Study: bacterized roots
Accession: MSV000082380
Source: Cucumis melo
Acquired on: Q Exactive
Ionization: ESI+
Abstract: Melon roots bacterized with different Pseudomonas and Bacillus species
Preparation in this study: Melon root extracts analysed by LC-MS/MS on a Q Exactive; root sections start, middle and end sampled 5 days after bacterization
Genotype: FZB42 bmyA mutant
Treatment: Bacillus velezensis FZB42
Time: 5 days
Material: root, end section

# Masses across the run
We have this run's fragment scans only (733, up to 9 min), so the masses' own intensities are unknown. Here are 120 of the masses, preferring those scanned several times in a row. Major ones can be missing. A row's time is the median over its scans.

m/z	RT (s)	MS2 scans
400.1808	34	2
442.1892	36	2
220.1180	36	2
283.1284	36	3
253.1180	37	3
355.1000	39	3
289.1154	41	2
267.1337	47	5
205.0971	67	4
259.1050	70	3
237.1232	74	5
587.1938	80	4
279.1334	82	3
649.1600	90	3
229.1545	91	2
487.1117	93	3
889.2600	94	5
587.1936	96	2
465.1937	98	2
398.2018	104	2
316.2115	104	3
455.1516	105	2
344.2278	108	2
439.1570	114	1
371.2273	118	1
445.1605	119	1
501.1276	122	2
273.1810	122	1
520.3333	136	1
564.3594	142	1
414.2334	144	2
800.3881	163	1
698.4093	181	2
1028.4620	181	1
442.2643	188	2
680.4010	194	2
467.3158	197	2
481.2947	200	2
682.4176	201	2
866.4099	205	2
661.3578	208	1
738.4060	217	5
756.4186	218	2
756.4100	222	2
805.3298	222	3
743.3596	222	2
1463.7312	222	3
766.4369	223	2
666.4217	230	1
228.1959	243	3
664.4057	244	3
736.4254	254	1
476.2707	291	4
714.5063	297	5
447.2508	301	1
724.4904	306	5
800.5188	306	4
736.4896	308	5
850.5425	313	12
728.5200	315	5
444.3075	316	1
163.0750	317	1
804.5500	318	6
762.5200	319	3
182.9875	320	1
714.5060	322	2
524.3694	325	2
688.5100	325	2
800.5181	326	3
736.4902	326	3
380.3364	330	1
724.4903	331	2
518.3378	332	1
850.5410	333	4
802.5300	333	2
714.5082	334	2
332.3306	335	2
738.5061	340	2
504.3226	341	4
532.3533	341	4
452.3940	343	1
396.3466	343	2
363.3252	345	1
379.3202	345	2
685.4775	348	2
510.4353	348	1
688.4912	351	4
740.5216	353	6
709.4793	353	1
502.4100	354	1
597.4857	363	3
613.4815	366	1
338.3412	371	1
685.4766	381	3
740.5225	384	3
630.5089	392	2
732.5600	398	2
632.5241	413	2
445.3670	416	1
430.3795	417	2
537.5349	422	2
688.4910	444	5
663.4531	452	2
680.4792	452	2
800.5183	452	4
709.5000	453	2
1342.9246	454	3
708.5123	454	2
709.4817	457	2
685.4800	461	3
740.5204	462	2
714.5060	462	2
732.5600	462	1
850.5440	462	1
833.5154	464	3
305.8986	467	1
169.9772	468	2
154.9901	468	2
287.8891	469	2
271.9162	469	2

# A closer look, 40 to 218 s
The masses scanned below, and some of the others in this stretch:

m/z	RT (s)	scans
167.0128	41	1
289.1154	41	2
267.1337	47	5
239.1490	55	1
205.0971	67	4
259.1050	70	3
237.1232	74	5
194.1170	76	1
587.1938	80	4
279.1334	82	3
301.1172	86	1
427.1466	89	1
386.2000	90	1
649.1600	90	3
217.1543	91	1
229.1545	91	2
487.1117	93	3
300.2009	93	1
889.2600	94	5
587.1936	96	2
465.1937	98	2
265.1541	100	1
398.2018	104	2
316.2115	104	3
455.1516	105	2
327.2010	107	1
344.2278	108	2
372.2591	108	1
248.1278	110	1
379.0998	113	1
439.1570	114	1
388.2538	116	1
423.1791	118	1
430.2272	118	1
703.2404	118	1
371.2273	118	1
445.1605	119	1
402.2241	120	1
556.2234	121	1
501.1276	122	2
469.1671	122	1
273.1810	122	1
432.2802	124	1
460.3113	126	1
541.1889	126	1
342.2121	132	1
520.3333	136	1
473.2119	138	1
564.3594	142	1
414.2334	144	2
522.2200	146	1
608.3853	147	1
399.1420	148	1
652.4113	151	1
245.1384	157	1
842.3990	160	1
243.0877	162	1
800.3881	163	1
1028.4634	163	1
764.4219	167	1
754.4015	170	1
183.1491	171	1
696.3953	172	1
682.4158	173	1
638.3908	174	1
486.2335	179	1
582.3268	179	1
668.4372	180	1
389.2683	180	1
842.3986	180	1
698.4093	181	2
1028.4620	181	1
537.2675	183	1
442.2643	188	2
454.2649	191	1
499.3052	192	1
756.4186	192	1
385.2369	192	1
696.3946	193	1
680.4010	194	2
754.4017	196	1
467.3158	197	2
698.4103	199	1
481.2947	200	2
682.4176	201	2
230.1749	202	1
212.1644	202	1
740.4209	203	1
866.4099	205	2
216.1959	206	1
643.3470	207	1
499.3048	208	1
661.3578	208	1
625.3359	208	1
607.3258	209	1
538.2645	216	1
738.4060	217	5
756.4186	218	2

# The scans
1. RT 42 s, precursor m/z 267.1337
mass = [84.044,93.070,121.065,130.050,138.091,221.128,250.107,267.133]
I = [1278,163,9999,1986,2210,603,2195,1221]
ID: Likely gamma-glutamyltyramine, NC(CCC(=O)NCCc1ccc(O)cc1)C(=O)O (C13H18N2O4, [M+H]+). Class: Carboxylic acids and derivatives.
Fragment ions:
m/z 267.133 precursor
m/z 250.107 C13H16NO4+
m/z 221.128 C12H17N2O2+
m/z 138.091 C8H12NO+ (piece *NCCc1ccc(O)cc1)
m/z 130.050 C5H8NO3+ (piece *C(=O)CCC(N)C(=O)O)
m/z 121.065 C8H9O+ (piece *CCc1ccc(O)cc1)
m/z 84.044 C4H6NO+
Ranked candidates for C13H18N2O4 [M+H]+:
gamma-glutamyltyramine, NC(CCC(=O)NCCc1ccc(O)cc1)C(=O)O (0.72)
NC(=O)CCC(NCCc1ccc(O)cc1)C(=O)O (0.03)
none of these (0.25)

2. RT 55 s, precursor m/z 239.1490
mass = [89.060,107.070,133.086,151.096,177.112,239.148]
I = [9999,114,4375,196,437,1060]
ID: Likely pentaethylene glycol, OCCOCCOCCOCCOCCO (C10H22O6, [M+H]+). Class: Organooxygen compounds.
Fragment ions:
m/z 239.148 precursor
m/z 177.112 C8H17O4+ (piece *CCOCCOCCOCCO)
m/z 133.086 C6H13O3+ (piece *CCOCCOCCO)
m/z 89.060 C4H9O2+ (piece *CCOCCO)
Ranked candidates for C10H22O6 [M+H]+:
pentaethylene glycol, OCCOCCOCCOCCOCCO (0.90)
none of these (0.10)

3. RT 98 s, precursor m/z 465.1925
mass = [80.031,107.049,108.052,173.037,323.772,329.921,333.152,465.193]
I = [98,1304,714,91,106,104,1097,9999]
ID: C18H34NaO12+; most likely C18H34O12 as [M+Na]+. No structure assigned. This ion alone may not settle the call.
Fragment ions:
m/z 465.193 precursor
m/z 333.152 C13H26NaO8+
m/z 107.049 C7H7O+

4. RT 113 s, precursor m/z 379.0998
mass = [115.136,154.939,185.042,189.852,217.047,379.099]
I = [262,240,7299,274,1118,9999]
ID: C16H20NaO9+; most likely C16H20O9 as [M+Na]+. No structure assigned.
Fragment ions:
m/z 379.099 precursor
m/z 217.047 C10H10NaO4+
m/z 185.042 C6H10NaO5+

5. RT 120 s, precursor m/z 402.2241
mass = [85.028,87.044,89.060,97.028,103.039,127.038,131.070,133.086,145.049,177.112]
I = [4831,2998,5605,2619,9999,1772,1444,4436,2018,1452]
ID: C16H34NO10+; most likely C16H30O10 as [M+NH4]+. No structure assigned. Class: Fatty Acyls. The selected precursor is its M+2 isotope peak.

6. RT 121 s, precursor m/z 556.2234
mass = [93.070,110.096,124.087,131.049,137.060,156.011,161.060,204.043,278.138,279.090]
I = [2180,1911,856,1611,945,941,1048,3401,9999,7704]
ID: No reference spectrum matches. No formula scored well. Fragments with one fitting formula: 110.096 C7H12N+, 93.070 C7H9+.

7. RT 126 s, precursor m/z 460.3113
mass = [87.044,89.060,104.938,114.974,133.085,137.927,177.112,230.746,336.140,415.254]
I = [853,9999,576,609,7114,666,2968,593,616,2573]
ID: [M+NH4]+ of C20H42O10; best candidate, uncertain: PEG-10EO, CCOCCOCCOCCOCCOCCOCCOCCOCCOCCO. Class: Organooxygen compounds.
Fragment ions:
m/z 415.254 C18H39O10+
m/z 177.112 C8H17O4+
m/z 133.085 C6H13O3+
m/z 89.060 C4H9O2+
m/z 87.044 C4H7O2+
Ranked candidates for C20H42O10 [M+NH4]+:
PEG-10EO, CCOCCOCCOCCOCCOCCOCCOCCOCCOCCO (0.52)
none of these (0.48)

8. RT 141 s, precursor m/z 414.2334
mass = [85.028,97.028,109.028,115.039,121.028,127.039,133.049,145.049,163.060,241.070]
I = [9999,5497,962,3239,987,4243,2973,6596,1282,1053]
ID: C17H36NO10+; most likely C17H32O10 as [M+NH4]+. No structure assigned. Class: Fatty Acyls.
Fragment ions:
m/z 163.060 C6H11O5+
m/z 145.049 C6H9O4+
m/z 133.049 C5H9O4+
m/z 127.039 C6H7O3+
m/z 121.028 C7H5O2+
m/z 115.039 C5H7O3+
m/z 109.028 C6H5O2+
m/z 97.028 C5H5O2+
m/z 85.028 C4H5O2+
Ranked candidates for C17H32O10 [M+NH4]+:
hexyl 6-O-pentopyranosylhexopyranoside, CCCCCCOC1OC(COC2OCC(O)C(O)C2O)C(O)C(O)C1O (0.42)
1-Hexanol arabinosylglucoside, CCCCCCOC1OC(COC2OC(CO)C(O)C2O)C(O)C(O)C1O (0.09)
none of these (0.49)

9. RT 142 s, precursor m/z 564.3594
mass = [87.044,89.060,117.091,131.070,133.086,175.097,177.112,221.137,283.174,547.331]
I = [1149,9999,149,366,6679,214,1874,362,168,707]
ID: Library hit: dodecaethylene glycol; C24H50O13; [M+NH4]+; O(CCOCCOCCO)CCOCCOCCOCCOCCOCCOCCOCCOCCO. Compound class: Organooxygen compounds.
Fragment ions:
m/z 547.331 C24H51O13+
m/z 221.137 C10H21O5+ (piece *CCOCCOCCOCCOCCO)
m/z 177.112 C8H17O4+ (piece *CCOCCOCCOCCO)
m/z 175.097 C8H15O4+
m/z 133.086 C6H13O3+ (piece *CCOCCOCCO)
m/z 131.070 C6H11O3+
m/z 117.091 C6H13O2+
m/z 89.060 C4H9O2+ (piece *CCOCCO)
m/z 87.044 C4H7O2+

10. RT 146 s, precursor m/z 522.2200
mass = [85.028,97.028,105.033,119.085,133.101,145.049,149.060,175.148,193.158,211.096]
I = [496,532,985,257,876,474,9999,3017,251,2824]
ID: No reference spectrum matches. Ranked ion formulas (unconfirmed): C22H36NO13+, score 0.49. Fragments with one fitting formula: 133.101 C10H13+, 97.028 C5H5O2+.

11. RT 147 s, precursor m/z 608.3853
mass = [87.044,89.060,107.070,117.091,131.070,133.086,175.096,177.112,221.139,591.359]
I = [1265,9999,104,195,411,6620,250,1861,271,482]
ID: [M+NH4]+ of C26H54O14. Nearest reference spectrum HO-PEG13-OH, C(O)COCCOCCOCCOCCOCCOCCOCCOCCOCCOCCOCCOCCO; the fit is partial, so an isomer is as likely.
Fragment ions:
m/z 221.139 C10H21O5+
m/z 177.112 C8H17O4+
m/z 133.086 C6H13O3+
m/z 117.091 C6H13O2+
m/z 89.060 C4H9O2+
m/z 87.044 C4H7O2+

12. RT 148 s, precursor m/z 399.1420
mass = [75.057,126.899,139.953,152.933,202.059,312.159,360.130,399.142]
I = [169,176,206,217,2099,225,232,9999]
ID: Best ion formula, uncertain: C20H24NaO7+.
Fragment ions:
m/z 399.142 precursor
m/z 202.059 C10H11NaO3+•
Ranked candidates for C20H24O7 [M+Na]+:
COc1cc(C(O)C(CO)Oc2ccc(C=CCO)cc2OC)ccc1O (0.08)
CC=Cc1cc(O)c(OC(C)C(O)c2cc(O)c(O)c(OC)c2)c(OC)c1 (in silico) (0.03)
none of these (0.89)

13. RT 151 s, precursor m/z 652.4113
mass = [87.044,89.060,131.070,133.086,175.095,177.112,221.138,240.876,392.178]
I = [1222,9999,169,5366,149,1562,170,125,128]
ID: [M+NH4]+ of C28H58O15. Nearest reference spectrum HO-PEG14-OH, C(COCCOCCOCCOCCO)OCCOCCOCCOCCOCCOCCOCCOCCOCCO; the fit is partial, so an isomer is as likely.
Fragment ions:
m/z 221.138 C10H21O5+
m/z 177.112 C8H17O4+
m/z 133.086 C6H13O3+
m/z 131.070 C6H11O3+
m/z 89.060 C4H9O2+
m/z 87.044 C4H7O2+

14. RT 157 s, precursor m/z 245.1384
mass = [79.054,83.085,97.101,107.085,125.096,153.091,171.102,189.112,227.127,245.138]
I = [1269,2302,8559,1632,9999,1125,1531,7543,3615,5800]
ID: Ion formula C12H21O5+; adduct and structure open.
Fragment ions:
m/z 245.138 precursor
m/z 227.127 C12H19O4+
m/z 189.112 C9H17O4+
m/z 171.102 C9H15O3+
m/z 153.091 C9H13O2+
m/z 125.096 C8H13O+
m/z 107.085 C8H11+
m/z 97.101 C7H13+
m/z 83.085 C6H11+
m/z 79.054 C6H7+

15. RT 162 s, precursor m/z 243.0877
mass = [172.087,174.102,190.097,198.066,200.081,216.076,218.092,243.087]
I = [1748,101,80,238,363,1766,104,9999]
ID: C12H10N4O2, seen as [M+H]+. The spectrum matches lumichrome, Cc1cc2nc3nc(O)nc(O)c3nc2cc1C (MSI level 2). Class: Organoheterocyclic compounds > Pteridines and derivatives.
Fragment ions:
m/z 243.087 precursor
m/z 216.076 C11H10N3O2+
m/z 200.081 C11H10N3O+
m/z 198.066 C11H8N3O+
m/z 172.087 C10H10N3+

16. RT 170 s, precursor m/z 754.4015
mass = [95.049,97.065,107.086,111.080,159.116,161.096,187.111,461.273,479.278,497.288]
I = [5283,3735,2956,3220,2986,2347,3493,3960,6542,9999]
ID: Best ion formula, uncertain: C38H60NO14+.
Fragment ions:
m/z 497.288 C30H41O6+
m/z 461.273 C23H41O9+
m/z 187.111 C13H15O+
m/z 161.096 C11H13O+
m/z 159.116 C12H15+
m/z 111.080 C7H11O+
m/z 107.086 C8H11+
m/z 97.065 C6H9O+
m/z 95.049 C6H7O+

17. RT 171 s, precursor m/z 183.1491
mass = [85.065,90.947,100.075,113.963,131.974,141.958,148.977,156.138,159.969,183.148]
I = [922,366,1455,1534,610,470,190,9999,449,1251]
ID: C10H19N2O+; most likely C10H18N2O as [M+H]+. No structure assigned.
Fragment ions:
m/z 183.148 precursor
m/z 156.138 C9H18NO+
m/z 100.075 C5H10NO+
m/z 85.065 C5H9O+

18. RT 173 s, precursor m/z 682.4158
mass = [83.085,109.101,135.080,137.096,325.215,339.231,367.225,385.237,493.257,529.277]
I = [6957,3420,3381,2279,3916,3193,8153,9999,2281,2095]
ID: C36H60NO11+; most likely C36H56O11 as [M+NH4]+. No structure assigned. Class: Steroids and steroid derivatives.
Fragment ions:
m/z 385.237 C24H33O4+
m/z 367.225 C24H31O3+
m/z 339.231 C23H31O2+
m/z 325.215 C22H29O2+
m/z 137.096 C9H13O+
m/z 135.080 C9H11O+
m/z 109.101 C8H13+
m/z 83.085 C6H11+

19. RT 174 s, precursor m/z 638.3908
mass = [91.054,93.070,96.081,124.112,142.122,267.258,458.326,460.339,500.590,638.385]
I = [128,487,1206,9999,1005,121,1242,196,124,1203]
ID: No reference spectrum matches. Ranked ion formulas (unconfirmed): C34H56NO10+, score 0.26. Precursor loses C6H12O6 to 458.326. Fragments with one fitting formula: 124.112 C8H14N+, 96.081 C6H10N+.

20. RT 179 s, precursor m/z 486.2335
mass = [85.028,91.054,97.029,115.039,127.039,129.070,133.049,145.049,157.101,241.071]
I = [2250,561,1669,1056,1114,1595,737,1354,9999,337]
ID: C23H36NO10+; most likely C23H32O10 as [M+NH4]+. No structure assigned. Class: Fatty Acyls.
Fragment ions:
m/z 157.101 C12H13+
m/z 145.049 C6H9O4+
m/z 133.049 C5H9O4+
m/z 129.070 C10H9+
m/z 127.039 C6H7O3+
m/z 115.039 C5H7O3+
m/z 97.029 C5H5O2+
m/z 91.054 C7H7+
m/z 85.028 C4H5O2+

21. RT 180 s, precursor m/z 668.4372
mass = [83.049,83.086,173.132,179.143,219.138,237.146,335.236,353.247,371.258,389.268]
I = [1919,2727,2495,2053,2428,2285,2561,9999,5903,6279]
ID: C36H62NO10+; most likely C36H58O10 as [M+NH4]+. No structure assigned. Class: Steroids and steroid derivatives.
Fragment ions:
m/z 389.268 C24H37O4+
m/z 371.258 C24H35O3+
m/z 353.247 C24H33O2+
m/z 335.236 C24H31O+
m/z 219.138 C14H19O2+
m/z 179.143 C12H19O+
m/z 173.132 C13H17+
m/z 83.086 C6H11+
m/z 83.049 C5H7O+

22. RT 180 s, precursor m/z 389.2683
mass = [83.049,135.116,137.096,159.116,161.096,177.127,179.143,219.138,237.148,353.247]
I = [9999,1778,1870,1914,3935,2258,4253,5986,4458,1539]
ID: Ion formula C24H37O4+; adduct and structure open.
Fragment ions:
m/z 353.247 C24H33O2+
m/z 237.148 C14H21O3+
m/z 219.138 C14H19O2+
m/z 179.143 C12H19O+
m/z 177.127 C12H17O+
m/z 161.096 C11H13O+
m/z 159.116 C12H15+
m/z 137.096 C9H13O+
m/z 135.116 C10H15+
m/z 83.049 C5H7O+

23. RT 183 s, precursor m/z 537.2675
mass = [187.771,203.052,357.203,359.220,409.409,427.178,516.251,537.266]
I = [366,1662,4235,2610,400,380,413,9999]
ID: C26H42NaO10+; most likely C26H42O10 as [M+Na]+. No structure assigned.
Fragment ions:
m/z 537.266 precursor
m/z 357.203 C20H30NaO4+
m/z 203.052 C6H12NaO6+

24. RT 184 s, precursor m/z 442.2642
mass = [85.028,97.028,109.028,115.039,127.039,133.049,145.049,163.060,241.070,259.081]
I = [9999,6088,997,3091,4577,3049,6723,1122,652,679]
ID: C19H36O10, seen as [M+NH4]+. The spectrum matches 2-octoxy-6-[[(2S,3R,4S,5R)-3,4,5-trihydroxyoxan-2-yl]oxymethyl]oxane-3,4,5-triol, CCCCCCCCOC1OC(COC2OCC(O)C(O)C2O)C(O)C(O)C1O (MSI level 2). Isomers are not excluded. Class: Fatty Acyls.
Fragment ions:
m/z 241.070 C11H13O6+
m/z 163.060 C6H11O5+
m/z 145.049 C6H9O4+
m/z 133.049 C5H9O4+
m/z 127.039 C6H7O3+
m/z 115.039 C5H7O3+
m/z 109.028 C6H5O2+
m/z 97.028 C5H5O2+
m/z 85.028 C4H5O2+

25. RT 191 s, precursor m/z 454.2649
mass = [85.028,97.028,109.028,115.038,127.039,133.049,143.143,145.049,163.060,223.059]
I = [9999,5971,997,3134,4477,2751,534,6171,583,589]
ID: C20H40NO10+; most likely C20H36O10 as [M+NH4]+. No structure assigned.
Fragment ions:
m/z 223.059 C11H11O5+
m/z 163.060 C6H11O5+
m/z 145.049 C6H9O4+
m/z 143.143 C9H19O+
m/z 133.049 C5H9O4+
m/z 127.039 C6H7O3+
m/z 115.038 C5H7O3+
m/z 109.028 C6H5O2+
m/z 97.028 C5H5O2+
m/z 85.028 C4H5O2+

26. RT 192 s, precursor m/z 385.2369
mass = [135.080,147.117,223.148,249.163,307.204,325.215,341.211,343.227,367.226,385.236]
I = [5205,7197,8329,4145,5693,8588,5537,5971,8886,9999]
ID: Ion formula C24H33O4+; adduct and structure open. Class: Steroids and steroid derivatives. Possibly formed in the source.
Fragment ions:
m/z 385.236 precursor
m/z 367.226 C24H31O3+
m/z 343.227 C22H31O3+
m/z 341.211 C22H29O3+
m/z 325.215 C22H29O2+
m/z 307.204 C22H27O+
m/z 249.163 C19H21+
m/z 223.148 C17H19+
m/z 147.117 C11H15+
m/z 135.080 C9H11O+

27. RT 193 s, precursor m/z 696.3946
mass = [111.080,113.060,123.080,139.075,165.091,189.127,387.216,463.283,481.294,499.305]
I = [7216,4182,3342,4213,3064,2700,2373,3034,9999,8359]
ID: Tentative: arvenin III (C36H54O12, [M+NH4]+), C1C(O)C(C(C)(O)C(=O)C=CC(C)(C)O)C2(C)CC(=O)C3(C)C4CC(OC5OC(CO)C(O)C(O)C5O)C(=O)C(C)(C)C4=CCC3C12C, or a close isomer. Belongs to Lipids and lipid-like molecules / Steroids and steroid derivatives.
Fragment ions:
m/z 499.305 C30H43O6+
m/z 387.216 C23H31O5+
m/z 189.127 C13H17O+
m/z 139.075 C8H11O2+
m/z 123.080 C8H11O+
m/z 113.060 C6H9O2+
m/z 111.080 C7H11O+

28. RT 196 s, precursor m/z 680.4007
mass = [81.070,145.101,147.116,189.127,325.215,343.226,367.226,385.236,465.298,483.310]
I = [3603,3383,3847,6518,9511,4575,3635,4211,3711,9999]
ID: C36H58NO11+; most likely C36H54O11 as [M+NH4]+. No structure assigned. Class: Steroids and steroid derivatives.
Fragment ions:
m/z 483.310 C30H43O5+
m/z 385.236 C24H33O4+
m/z 367.226 C24H31O3+
m/z 343.226 C22H31O3+
m/z 325.215 C22H29O2+
m/z 189.127 C13H17O+
m/z 147.116 C11H15+
m/z 145.101 C11H13+
m/z 81.070 C6H9+

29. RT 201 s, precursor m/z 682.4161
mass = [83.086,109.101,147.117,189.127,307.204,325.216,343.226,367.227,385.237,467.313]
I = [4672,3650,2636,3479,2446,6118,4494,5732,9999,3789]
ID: C36H60NO11+; most likely C36H56O11 as [M+NH4]+. No structure assigned. Class: Steroids and steroid derivatives.
Fragment ions:
m/z 385.237 C24H33O4+
m/z 367.227 C24H31O3+
m/z 343.226 C22H31O3+
m/z 325.216 C22H29O2+
m/z 307.204 C22H27O+
m/z 189.127 C13H17O+
m/z 147.117 C11H15+
m/z 109.101 C8H13+
m/z 83.086 C6H11+

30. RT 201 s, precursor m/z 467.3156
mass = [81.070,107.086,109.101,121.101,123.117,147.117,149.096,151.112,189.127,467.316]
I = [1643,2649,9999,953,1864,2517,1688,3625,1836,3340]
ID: Ion formula C30H43O4+; adduct and structure open.
Fragment ions:
m/z 467.316 precursor
m/z 189.127 C13H17O+
m/z 151.112 C10H15O+
m/z 149.096 C10H13O+
m/z 147.117 C11H15+
m/z 123.117 C9H15+
m/z 121.101 C9H13+
m/z 109.101 C8H13+
m/z 107.086 C8H11+
m/z 81.070 C6H9+

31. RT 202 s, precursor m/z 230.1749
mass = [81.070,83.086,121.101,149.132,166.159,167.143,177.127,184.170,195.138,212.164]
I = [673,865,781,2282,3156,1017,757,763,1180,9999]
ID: C12H24NO3+; most likely C12H23NO3 as [M+H]+. No structure assigned. Class: Fatty Acyls.
Fragment ions:
m/z 212.164 C12H22NO2+
m/z 195.138 C12H19O2+
m/z 184.170 C11H22NO+
m/z 177.127 C12H17O+
m/z 167.143 C11H19O+
m/z 166.159 C11H20N+
m/z 149.132 C11H17+
m/z 121.101 C9H13+
m/z 83.086 C6H11+
m/z 81.070 C6H9+
Ranked candidates for C12H23NO3 [M+H]+:
12-amino-12-oxododecanoic acid, NC(=O)CCCCCCCCCCC(=O)O (in silico) (0.21)
none of these (0.79)

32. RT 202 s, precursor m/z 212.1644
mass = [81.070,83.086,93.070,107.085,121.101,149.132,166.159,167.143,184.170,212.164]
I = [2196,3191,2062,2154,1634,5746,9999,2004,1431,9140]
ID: Appears at about the same time as scan 31, and together they fit one molecule, C12H23NO3, as [M+H]+ there and [M+H-H2O]+ here. So this ion is probably C12H22NO2+.
Fragment ions:
m/z 212.164 precursor
m/z 184.170 C11H22NO+
m/z 167.143 C11H19O+
m/z 166.159 C11H20N+
m/z 149.132 C11H17+
m/z 121.101 C9H13+
m/z 107.085 C8H11+
m/z 93.070 C7H9+
m/z 83.086 C6H11+
m/z 81.070 C6H9+

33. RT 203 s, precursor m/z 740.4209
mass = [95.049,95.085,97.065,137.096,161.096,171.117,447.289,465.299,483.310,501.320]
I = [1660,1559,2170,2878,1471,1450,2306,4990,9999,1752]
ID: C38H62NO13+; most likely C38H58O13 as [M+NH4]+. No structure assigned. Class: Steroids and steroid derivatives.
Fragment ions:
m/z 501.320 C30H45O6+
m/z 483.310 C30H43O5+
m/z 171.117 C13H15+
m/z 161.096 C11H13O+
m/z 137.096 C9H13O+
m/z 97.065 C6H9O+
m/z 95.085 C7H11+
m/z 95.049 C6H7O+
Ranked candidates for C38H58O13 [M+NH4]+:
CC(=O)OC(C)(C)C=CC(=O)C(C)(O)C1C(O)CC2(C)C3CC=C4C(CC(OC5OC(CO)C(O)C(O)C5O)C(O)C4(C)C)C3(C)C(=O)CC12C (0.20)
none of these (0.80)

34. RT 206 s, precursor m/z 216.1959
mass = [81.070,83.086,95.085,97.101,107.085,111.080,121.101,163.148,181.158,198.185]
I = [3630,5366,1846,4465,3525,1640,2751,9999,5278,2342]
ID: Ion formula C12H26NO2+; adduct and structure open.
Fragment ions:
m/z 198.185 C12H24NO+
m/z 181.158 C12H21O+
m/z 163.148 C12H19+
m/z 121.101 C9H13+
m/z 111.080 C7H11O+
m/z 107.085 C8H11+
m/z 97.101 C7H13+
m/z 95.085 C7H11+
m/z 83.086 C6H11+
m/z 81.070 C6H9+

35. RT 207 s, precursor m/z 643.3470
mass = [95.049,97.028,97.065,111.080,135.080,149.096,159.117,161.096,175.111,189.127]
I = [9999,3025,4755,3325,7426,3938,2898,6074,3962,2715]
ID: Ion formula C36H51O10+; adduct and structure open. Class: Steroids and steroid derivatives.
Fragment ions:
m/z 189.127 C13H17O+
m/z 175.111 C12H15O+
m/z 161.096 C11H13O+
m/z 159.117 C12H15+
m/z 149.096 C10H13O+
m/z 135.080 C9H11O+
m/z 111.080 C7H11O+
m/z 97.065 C6H9O+
m/z 97.028 C5H5O2+
m/z 95.049 C6H7O+

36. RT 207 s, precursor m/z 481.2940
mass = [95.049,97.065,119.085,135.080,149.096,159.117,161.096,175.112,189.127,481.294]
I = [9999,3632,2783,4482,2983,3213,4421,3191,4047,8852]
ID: Ion formula C30H41O5+; adduct and structure open. Class: Steroids and steroid derivatives. Possibly formed in the source.
Fragment ions:
m/z 481.294 precursor
m/z 189.127 C13H17O+
m/z 175.112 C12H15O+
m/z 161.096 C11H13O+
m/z 159.117 C12H15+
m/z 149.096 C10H13O+
m/z 135.080 C9H11O+
m/z 119.085 C9H11+
m/z 97.065 C6H9O+
m/z 95.049 C6H7O+

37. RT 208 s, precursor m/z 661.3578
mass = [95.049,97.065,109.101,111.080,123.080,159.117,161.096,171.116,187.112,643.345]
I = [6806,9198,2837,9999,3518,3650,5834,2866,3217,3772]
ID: Level 3: related to the [M+H-H2O]+ ion of 3-Epi-Isocucurbitacin D, CC(C)(O)C=CC(=O)C(C)(O)C1C(O)CC2(C)C3CC=C4C(CC(=O)C(O)C4(C)C)C3(C)C(=O)CC12C, with +C6H10O5 (+162.0528 Da). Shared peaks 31, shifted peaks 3. Ion formula C36H53O11+. The link is tentative.
Fragment ions:
m/z 643.345 C36H51O10+
m/z 187.112 C13H15O+
m/z 171.116 C13H15+
m/z 161.096 C11H13O+
m/z 159.117 C12H15+
m/z 123.080 C8H11O+
m/z 111.080 C7H11O+
m/z 109.101 C8H13+
m/z 97.065 C6H9O+
m/z 95.049 C6H7O+

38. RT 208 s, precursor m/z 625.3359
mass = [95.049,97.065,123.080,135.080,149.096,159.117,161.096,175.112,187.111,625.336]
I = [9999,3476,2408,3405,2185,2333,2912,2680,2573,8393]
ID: Ion formula C36H49O9+; adduct and structure open.
Fragment ions:
m/z 625.336 precursor
m/z 187.111 C13H15O+
m/z 175.112 C12H15O+
m/z 161.096 C11H13O+
m/z 159.117 C12H15+
m/z 149.096 C10H13O+
m/z 135.080 C9H11O+
m/z 123.080 C8H11O+
m/z 97.065 C6H9O+
m/z 95.049 C6H7O+

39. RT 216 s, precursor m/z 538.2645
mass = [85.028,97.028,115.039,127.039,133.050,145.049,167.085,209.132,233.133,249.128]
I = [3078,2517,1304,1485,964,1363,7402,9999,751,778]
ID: C27H40NO10+; most likely C27H36O10 as [M+NH4]+. No structure assigned.
Fragment ions:
m/z 249.128 C18H17O+
m/z 233.133 C18H17+
m/z 209.132 C16H17+
m/z 167.085 C13H11+
m/z 145.049 C6H9O4+
m/z 133.050 C5H9O4+
m/z 127.039 C6H7O3+
m/z 115.039 C5H7O3+
m/z 97.028 C5H5O2+
m/z 85.028 C4H5O2+

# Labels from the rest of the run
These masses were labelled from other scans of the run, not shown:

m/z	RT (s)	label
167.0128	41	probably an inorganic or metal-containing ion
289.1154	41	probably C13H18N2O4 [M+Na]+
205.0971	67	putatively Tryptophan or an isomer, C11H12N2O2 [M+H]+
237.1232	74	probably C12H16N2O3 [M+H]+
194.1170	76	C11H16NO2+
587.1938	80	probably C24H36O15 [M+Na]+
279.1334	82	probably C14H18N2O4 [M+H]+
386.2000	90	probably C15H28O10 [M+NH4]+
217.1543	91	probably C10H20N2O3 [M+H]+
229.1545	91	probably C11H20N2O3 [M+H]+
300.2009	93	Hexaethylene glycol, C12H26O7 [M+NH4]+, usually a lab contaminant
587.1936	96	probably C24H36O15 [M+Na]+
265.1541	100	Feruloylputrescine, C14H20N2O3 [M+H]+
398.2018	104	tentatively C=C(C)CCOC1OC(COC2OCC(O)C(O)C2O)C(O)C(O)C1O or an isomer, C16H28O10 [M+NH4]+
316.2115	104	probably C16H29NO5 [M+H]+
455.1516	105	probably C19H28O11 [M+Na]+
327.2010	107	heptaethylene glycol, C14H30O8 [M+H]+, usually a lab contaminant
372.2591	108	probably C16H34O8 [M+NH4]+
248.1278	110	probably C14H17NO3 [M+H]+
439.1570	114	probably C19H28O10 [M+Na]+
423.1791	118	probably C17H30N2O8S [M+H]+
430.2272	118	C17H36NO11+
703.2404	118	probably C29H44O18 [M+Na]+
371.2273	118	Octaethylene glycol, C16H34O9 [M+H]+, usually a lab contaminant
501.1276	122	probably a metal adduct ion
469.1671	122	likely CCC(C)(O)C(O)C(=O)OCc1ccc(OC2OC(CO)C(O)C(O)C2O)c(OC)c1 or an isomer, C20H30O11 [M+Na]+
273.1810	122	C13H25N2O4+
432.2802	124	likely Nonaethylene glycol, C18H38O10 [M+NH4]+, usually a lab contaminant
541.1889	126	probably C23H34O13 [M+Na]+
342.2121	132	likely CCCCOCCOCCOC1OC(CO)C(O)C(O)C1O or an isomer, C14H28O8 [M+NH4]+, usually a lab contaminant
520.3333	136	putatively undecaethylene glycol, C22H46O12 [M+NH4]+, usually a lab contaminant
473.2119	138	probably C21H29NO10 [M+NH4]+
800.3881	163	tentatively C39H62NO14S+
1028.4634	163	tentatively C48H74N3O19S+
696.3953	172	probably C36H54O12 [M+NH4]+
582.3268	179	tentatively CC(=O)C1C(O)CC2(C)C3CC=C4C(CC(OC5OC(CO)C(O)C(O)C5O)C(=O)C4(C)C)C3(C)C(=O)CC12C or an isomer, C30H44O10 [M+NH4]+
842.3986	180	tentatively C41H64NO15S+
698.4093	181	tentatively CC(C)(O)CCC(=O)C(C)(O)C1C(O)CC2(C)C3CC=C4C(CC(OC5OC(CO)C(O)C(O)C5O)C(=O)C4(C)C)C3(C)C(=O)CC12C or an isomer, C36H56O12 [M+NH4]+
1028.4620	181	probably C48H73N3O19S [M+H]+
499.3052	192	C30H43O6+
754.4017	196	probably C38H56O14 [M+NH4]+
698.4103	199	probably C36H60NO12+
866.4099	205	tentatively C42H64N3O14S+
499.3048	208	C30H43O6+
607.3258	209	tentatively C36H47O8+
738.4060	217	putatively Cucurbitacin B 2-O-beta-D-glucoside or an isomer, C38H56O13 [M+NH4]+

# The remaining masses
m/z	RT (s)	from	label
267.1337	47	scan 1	likely gamma-glutamyltyramine, C13H18N2O4 [M+H]+
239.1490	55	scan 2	likely pentaethylene glycol, C10H22O6 [M+H]+, usually a lab contaminant
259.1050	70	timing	probably [M+Na]+ of the molecule that gives 237.1232 (C12H16N2O3)
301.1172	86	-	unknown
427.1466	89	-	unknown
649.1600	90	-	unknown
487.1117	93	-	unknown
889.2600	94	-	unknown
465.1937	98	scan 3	probably C18H34O12 [M+Na]+
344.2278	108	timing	probably [M+NH4]+ of the molecule that gives 327.2010 (heptaethylene glycol), usually a lab contaminant
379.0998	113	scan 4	probably C16H20O9 [M+Na]+
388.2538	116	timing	probably [M+NH4]+ of the molecule that gives 371.2273 (Octaethylene glycol), usually a lab contaminant
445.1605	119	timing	probably [M+Na]+ of the molecule that gives 423.1791 (C17H30N2O8S)
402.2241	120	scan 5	perhaps an isotope peak of C16H34NO10+
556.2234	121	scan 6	unknown
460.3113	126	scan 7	tentatively PEG-10EO, C20H42O10 [M+NH4]+, usually a lab contaminant
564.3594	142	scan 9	putatively dodecaethylene glycol, C24H50O13 [M+NH4]+, usually a lab contaminant
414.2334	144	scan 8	probably C17H32O10 [M+NH4]+
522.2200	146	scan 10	unknown
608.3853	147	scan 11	tentatively HO-PEG13-OH or an isomer, C26H54O14 [M+NH4]+, usually a lab contaminant
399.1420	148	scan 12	tentatively C20H24NaO7+
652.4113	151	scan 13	tentatively HO-PEG14-OH or an isomer, C28H58O15 [M+NH4]+, usually a lab contaminant
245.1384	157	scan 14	C12H21O5+
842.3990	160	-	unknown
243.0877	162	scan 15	putatively lumichrome, C12H10N4O2 [M+H]+
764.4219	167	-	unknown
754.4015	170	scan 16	tentatively C38H60NO14+
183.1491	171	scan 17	probably C10H18N2O [M+H]+
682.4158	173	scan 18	probably C36H56O11 [M+NH4]+
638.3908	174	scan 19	unknown
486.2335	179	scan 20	probably C23H32O10 [M+NH4]+
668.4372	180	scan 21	probably C36H58O10 [M+NH4]+
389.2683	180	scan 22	C24H37O4+
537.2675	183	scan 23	probably C26H42O10 [M+Na]+
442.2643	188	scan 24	putatively 2-octoxy-6-[[(2S,3R,4S,5R)-3,4,5-trihydroxyoxan-2-yl]oxymethyl]oxane-3,4,5-triol or an isomer, C19H36O10 [M+NH4]+
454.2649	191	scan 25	probably C20H36O10 [M+NH4]+
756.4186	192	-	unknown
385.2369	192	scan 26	C24H33O4+
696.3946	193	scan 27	tentatively arvenin III or an isomer, C36H54O12 [M+NH4]+
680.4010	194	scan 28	probably C36H54O11 [M+NH4]+
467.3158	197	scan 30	C30H43O4+
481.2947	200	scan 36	C30H41O5+
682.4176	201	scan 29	probably C36H56O11 [M+NH4]+
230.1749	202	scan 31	probably C12H23NO3 [M+H]+
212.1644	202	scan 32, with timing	probably [M+H-H2O]+ of the molecule that gives 230.1749 (C12H23NO3)
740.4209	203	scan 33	probably C38H58O13 [M+NH4]+
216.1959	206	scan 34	C12H26NO2+
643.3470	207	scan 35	C36H51O10+
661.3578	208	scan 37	C36H53O11+
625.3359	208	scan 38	C36H49O9+
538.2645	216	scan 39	probably C27H36O10 [M+NH4]+
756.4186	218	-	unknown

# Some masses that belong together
- At 74 s, 2 masses probably come from one molecule, C12H16N2O3: 237.1232 [M+H]+ and 259.1050 [M+Na]+.
- At 107 s, 2 masses probably come from one molecule, heptaethylene glycol (C14H30O8), usually a lab contaminant: 327.2010 [M+H]+ and 344.2278 [M+NH4]+.
- At 118 s, 2 masses probably come from one molecule, C17H30N2O8S: 423.1791 [M+H]+ and 445.1605 [M+Na]+.
- At 118 s, 2 masses probably come from one molecule, Octaethylene glycol (C16H34O9), usually a lab contaminant: 371.2273 [M+H]+ and 388.2538 [M+NH4]+.
- At 202 s, 2 masses probably come from one molecule, C12H23NO3: 230.1749 [M+H]+ and 212.1644 [M+H-H2O]+.